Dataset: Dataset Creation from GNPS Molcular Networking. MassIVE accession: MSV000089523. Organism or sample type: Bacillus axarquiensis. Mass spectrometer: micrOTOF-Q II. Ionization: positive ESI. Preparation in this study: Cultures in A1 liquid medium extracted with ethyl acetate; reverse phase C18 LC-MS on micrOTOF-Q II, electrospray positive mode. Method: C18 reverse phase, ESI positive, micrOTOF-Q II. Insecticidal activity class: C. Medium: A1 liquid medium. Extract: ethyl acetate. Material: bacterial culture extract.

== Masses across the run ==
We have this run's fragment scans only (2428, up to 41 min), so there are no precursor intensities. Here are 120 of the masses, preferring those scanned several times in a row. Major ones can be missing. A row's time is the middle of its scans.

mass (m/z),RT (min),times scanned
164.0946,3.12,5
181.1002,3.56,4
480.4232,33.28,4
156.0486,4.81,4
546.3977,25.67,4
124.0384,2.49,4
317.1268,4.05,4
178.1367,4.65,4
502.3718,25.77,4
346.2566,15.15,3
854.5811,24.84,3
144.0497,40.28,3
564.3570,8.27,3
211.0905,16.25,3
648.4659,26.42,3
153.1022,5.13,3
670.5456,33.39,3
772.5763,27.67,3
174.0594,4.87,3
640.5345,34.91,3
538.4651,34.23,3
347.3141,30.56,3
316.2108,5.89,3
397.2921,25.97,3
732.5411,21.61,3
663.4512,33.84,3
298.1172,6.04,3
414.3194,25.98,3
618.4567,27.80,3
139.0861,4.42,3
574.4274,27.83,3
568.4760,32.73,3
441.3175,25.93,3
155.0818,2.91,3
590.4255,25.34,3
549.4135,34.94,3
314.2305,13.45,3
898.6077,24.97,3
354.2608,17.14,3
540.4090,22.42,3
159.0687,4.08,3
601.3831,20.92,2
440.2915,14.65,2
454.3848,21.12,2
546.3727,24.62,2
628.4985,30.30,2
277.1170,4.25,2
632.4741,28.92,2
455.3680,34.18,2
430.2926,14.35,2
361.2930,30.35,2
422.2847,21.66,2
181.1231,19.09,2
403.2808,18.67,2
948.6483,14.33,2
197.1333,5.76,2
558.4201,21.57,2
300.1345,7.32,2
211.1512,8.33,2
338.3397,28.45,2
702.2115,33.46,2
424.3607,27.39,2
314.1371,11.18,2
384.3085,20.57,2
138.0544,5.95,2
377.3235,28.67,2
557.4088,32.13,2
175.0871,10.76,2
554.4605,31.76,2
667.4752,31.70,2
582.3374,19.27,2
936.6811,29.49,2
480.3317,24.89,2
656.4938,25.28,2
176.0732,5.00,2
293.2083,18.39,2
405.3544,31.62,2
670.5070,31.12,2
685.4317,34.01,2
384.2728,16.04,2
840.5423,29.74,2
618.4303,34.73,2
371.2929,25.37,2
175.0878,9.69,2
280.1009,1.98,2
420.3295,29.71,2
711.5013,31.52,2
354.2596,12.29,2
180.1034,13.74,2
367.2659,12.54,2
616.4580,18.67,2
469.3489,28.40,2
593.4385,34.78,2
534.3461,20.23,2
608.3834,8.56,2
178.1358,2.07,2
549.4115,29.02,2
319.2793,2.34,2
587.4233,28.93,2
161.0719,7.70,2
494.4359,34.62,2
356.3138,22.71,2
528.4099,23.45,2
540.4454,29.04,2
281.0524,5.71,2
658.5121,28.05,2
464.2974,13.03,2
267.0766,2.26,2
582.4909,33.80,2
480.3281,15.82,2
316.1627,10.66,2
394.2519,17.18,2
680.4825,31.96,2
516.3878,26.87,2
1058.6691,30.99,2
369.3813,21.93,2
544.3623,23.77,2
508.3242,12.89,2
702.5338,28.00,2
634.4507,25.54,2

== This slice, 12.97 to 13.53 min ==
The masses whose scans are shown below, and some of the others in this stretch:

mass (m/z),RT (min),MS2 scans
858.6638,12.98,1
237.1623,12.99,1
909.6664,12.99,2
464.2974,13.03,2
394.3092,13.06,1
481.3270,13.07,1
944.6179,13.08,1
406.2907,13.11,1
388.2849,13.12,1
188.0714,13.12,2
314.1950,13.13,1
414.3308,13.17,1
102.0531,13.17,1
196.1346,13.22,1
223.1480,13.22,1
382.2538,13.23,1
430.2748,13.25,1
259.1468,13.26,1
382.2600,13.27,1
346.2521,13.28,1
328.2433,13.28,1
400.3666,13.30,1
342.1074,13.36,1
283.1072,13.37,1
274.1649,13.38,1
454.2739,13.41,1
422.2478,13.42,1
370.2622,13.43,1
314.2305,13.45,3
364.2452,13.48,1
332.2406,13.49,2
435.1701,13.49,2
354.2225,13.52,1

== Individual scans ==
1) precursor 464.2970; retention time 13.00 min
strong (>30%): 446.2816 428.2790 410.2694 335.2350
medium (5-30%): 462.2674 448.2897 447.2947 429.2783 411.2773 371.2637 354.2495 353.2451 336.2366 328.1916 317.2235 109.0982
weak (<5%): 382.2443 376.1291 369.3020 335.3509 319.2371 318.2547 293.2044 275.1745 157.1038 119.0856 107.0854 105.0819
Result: Ion C26H42NO6+, likely [M+H]+ of C26H41NO6; structure open. Confidence 0.89. Class: Steroids and steroid derivatives.
Possible structures for C26H41NO6 [M+H]+ (probability): 7-oxo-glycodeoxycholate, CC(CCC(=O)NCC(=O)O)C1CCC2C3C(=O)CC4CC(O)CCC4(C)C3CC(O)C12C, p=0.17; not listed, p=0.83
Fragment ions: 107.0854 = C8H11+; 119.0856 = C9H11+; 317.2235 = C24H29+; 335.2350 = C24H31O+; 353.2451 = C24H33O2+; 410.2694 = C26H36NO3+; 428.2790 = C26H38NO4+

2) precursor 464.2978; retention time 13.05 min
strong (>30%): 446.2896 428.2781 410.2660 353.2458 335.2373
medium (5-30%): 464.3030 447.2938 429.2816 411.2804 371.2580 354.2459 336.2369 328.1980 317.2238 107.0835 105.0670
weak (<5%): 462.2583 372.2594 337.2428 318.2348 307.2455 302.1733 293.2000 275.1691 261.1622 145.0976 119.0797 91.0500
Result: Ion C26H42NO6+, likely [M+H]+ of C26H41NO6; structure open. Confidence 0.91. Class: Steroids and steroid derivatives.
Possible structures for C26H41NO6 [M+H]+ (probability): 7-oxo-glycodeoxycholate, CC(CCC(=O)NCC(=O)O)C1CCC2C3C(=O)CC4CC(O)CCC4(C)C3CC(O)C12C, p=0.18; not listed, p=0.82
Fragment ions: 107.0835 = C8H11+; 307.2455 = C16H35O5+; 317.2238 = C24H29+; 335.2373 = C24H31O+; 336.2369 = C16H34NO6+; 353.2458 = C24H33O2+; 371.2580 = C24H35O3+; 410.2660 = C26H36NO3+; 428.2781 = C26H38NO4+; 446.2896 = C26H40NO5+; 464.3030 = C26H42NO6+ (precursor)

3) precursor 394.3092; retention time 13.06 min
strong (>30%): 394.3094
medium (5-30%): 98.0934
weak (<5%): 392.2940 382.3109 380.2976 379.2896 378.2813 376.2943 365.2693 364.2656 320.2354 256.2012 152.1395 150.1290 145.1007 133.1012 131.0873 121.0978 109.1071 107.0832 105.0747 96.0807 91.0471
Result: Ion formula probably C27H40NO+. A better scan would help confirm this.

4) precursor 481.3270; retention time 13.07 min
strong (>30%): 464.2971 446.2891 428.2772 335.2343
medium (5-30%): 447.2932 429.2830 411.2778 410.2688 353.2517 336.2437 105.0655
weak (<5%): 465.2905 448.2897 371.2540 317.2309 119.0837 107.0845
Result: Comes out with scan 1, and together they fit one molecule, C26H41NO6, as [M+H]+ there and [M+NH4]+ here. The ion is then C26H45N2O6+.
Possible structures for C26H41NO6 [M+NH4]+ (probability): 7-oxo-glycodeoxycholate, CC(CCC(=O)NCC(=O)O)C1CCC2C3C(=O)CC4CC(O)CCC4(C)C3CC(O)C12C, p=0.12; not listed, p=0.88
Fragment ions: 105.0655 = C3H9N2O2+; 410.2688 = C26H36NO3+; 428.2772 = C26H38NO4+; 446.2891 = C26H40NO5+; 464.2971 = C26H42NO6+; 465.2905 = C25H41N2O6+

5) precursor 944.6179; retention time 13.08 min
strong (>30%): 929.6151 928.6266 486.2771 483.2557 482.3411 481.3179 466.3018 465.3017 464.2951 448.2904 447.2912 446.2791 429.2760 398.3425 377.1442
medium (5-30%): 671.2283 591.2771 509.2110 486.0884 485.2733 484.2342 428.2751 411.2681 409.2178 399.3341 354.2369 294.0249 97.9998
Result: Comes out with scan 1, and together they fit one molecule, C26H41NO6, as [M+H]+ there and [2M+NH4]+ here. That would make the ion C52H86N3O12+.
Fragment ions: 294.0249 = C12H8NO8+; 354.2369 = C18H32N3O4+; 398.3425 = C27H44NO+; 399.3341 = C26H43N2O+; 591.2771 = C31H43O11+

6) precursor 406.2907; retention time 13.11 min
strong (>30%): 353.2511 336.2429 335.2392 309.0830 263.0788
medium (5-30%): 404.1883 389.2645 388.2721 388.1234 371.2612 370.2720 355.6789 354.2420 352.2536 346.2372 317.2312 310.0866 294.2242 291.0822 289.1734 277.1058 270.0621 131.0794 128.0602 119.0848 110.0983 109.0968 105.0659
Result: Ion formula probably C24H40NO4+.

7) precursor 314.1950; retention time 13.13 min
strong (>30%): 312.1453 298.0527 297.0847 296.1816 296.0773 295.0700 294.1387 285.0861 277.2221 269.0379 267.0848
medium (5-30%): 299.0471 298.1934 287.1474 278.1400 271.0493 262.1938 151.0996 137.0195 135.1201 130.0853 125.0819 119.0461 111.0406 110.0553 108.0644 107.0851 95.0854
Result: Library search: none. No confident formula. Small ions: 108.0644 C3H10NO3+.

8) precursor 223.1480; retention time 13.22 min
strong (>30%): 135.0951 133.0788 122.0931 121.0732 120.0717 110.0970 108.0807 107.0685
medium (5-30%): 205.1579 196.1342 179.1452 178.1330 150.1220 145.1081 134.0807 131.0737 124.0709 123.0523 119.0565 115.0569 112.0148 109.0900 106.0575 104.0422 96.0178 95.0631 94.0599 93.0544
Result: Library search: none. No confident formula.

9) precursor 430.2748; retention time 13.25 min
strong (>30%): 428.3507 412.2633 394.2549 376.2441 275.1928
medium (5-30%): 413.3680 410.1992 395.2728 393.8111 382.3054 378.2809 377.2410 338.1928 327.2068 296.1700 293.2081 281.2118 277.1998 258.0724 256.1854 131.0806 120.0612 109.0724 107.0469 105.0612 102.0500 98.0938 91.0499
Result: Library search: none. No confident formula. Losses from the precursor: H2O to 412.2633, 2 H2O to 394.2549, 3 H2O to 376.2441.

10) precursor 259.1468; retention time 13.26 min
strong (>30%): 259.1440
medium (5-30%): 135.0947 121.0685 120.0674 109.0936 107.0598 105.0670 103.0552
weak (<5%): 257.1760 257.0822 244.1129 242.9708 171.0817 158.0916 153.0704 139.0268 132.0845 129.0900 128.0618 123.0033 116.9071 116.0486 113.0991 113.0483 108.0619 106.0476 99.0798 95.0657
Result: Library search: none. Tentative formulas, best first: C12H23N2O2S+ 0.28.

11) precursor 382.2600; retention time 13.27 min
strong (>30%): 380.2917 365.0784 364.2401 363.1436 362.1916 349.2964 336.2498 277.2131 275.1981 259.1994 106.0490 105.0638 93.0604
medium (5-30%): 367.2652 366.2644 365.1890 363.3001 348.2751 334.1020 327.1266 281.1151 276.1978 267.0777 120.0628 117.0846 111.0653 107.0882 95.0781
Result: Ion formula probably C21H36NO5+. Much of the strong signal is not assigned to this ion.

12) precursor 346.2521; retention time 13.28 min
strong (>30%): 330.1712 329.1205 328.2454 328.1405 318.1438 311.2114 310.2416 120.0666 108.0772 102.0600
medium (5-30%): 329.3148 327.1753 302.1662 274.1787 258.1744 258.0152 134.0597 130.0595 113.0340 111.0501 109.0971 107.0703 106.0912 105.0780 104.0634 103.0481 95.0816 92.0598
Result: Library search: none. No confident formula. Small ions: 103.0481 C3H7N2O2+.

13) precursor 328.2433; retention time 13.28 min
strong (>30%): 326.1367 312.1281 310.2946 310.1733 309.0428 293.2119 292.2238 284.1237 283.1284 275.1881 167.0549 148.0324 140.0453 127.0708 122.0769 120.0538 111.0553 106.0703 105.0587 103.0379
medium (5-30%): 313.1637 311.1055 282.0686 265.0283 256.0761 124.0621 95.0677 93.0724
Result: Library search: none. No confident formula. Losses from the precursor: 2 H2O to 292.2238. Small ions: 111.0553 C5H7N2O+, 103.0379 C4H7O3+.

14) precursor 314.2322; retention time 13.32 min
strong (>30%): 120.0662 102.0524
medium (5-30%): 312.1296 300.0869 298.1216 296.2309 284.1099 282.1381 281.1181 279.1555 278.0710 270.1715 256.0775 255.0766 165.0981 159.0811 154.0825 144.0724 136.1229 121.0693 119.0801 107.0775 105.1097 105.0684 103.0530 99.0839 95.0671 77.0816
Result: Ion formula probably C17H32NO4+. Much of the strong signal is not assigned to this ion.

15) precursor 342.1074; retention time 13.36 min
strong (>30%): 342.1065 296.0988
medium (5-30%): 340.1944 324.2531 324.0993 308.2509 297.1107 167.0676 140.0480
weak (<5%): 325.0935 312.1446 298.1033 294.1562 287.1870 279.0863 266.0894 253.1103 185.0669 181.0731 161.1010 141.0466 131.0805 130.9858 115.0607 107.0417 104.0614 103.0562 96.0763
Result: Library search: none. Tentative formulas, best first: C17H16N3O5+ 0.77. If right, neutral C17H15N3O5, [M+H]+. Assuming C17H16N3O5+: fragments: 324.0993 C17H14N3O4+, 296.0988 C16H14N3O3+, 266.0894 C15H12N3O2+, 140.0480 C10H6N+. Losses from the precursor: H2O to 324.0993.

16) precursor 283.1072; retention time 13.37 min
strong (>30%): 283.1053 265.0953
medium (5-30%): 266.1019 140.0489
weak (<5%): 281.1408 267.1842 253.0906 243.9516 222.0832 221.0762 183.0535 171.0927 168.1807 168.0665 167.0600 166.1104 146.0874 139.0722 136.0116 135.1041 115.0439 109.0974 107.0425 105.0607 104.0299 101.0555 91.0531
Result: Ion formula probably C16H15N2O3+. Confidence 0.69.
Possible structures for C16H14N2O3 [M+H]+ (probability): Saphenic acid methyl ester, COC(=O)c1cccc2nc3c(C(C)O)cccc3nc12, p=0.09; 2-[(2-oxo-3,4-dihydro-1H-quinolin-6-yl)amino]benzoic acid, O=C1CCc2cc(Nc3ccccc3C(=O)O)ccc2N1, p=0.09; not listed, p=0.82
Fragment ions: 140.0489 = C10H6N+; 265.0953 = C16H13N2O2+; 283.1053 = C16H15N2O3+ (precursor)

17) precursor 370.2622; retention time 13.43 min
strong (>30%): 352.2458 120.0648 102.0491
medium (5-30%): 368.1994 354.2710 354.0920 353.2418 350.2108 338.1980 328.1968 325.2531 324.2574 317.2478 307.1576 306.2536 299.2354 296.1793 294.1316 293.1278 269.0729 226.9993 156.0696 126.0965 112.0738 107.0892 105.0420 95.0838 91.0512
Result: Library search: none. No confident formula. Losses from the precursor: CH2O2 to 324.2574. Small ions: 120.0648 C4H10NO3+.

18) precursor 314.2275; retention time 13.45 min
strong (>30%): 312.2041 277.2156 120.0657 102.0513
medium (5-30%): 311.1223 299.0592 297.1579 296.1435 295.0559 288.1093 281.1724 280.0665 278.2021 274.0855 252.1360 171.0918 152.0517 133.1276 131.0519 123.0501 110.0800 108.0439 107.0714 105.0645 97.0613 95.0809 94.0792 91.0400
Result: Ion formula probably C17H32NO4+. A better scan would help confirm this. Much of the strong signal is not assigned to this ion.

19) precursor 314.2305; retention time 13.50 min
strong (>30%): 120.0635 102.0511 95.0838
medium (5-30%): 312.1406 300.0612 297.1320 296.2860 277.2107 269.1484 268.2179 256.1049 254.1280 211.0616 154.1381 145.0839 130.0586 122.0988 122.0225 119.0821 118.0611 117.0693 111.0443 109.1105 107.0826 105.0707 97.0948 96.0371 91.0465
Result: Ion formula probably C17H32NO4+. Much of the strong signal is not assigned to this ion.

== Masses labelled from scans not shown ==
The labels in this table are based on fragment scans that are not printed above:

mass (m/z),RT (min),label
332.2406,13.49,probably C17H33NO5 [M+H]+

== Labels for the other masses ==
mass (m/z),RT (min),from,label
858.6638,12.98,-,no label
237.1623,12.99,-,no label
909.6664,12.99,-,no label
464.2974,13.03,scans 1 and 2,probably C26H41NO6 [M+H]+
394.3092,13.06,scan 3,tentatively C27H40NO+
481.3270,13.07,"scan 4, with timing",probably [M+NH4]+ of the molecule that gives 464.2974 (C26H41NO6)
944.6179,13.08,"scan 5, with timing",probably [2M+NH4]+ of the molecule that gives 464.2974 (C26H41NO6)
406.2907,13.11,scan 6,tentatively C24H40NO4+
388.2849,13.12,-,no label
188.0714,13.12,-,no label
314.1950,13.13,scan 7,no label
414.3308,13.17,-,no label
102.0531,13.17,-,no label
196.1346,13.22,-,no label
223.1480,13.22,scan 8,no label
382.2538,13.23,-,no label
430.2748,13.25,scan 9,no label
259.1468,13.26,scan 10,no label
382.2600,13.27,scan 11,tentatively C21H36NO5+ (the spectrum may be mixed)
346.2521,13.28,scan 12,no label
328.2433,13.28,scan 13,no label
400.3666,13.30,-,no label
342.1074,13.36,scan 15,no label
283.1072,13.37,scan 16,tentatively C16H15N2O3+
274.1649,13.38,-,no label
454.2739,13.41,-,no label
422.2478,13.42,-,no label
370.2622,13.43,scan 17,no label
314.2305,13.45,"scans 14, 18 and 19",tentatively C17H32NO4+ (the spectrum may be mixed)
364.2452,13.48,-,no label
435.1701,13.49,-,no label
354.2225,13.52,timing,probably [M+Na]+ of the molecule that gives 332.2406 (C17H33NO5)

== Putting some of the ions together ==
- At 13.03 min, 3 masses probably come from one molecule, C26H41NO6: 464.2974 [M+H]+, 481.3270 [M+NH4]+ and 944.6179 [2M+NH4]+.
- At 13.49 min, 2 masses probably come from one molecule, C17H33NO5: 332.2406 [M+H]+ and 354.2225 [M+Na]+.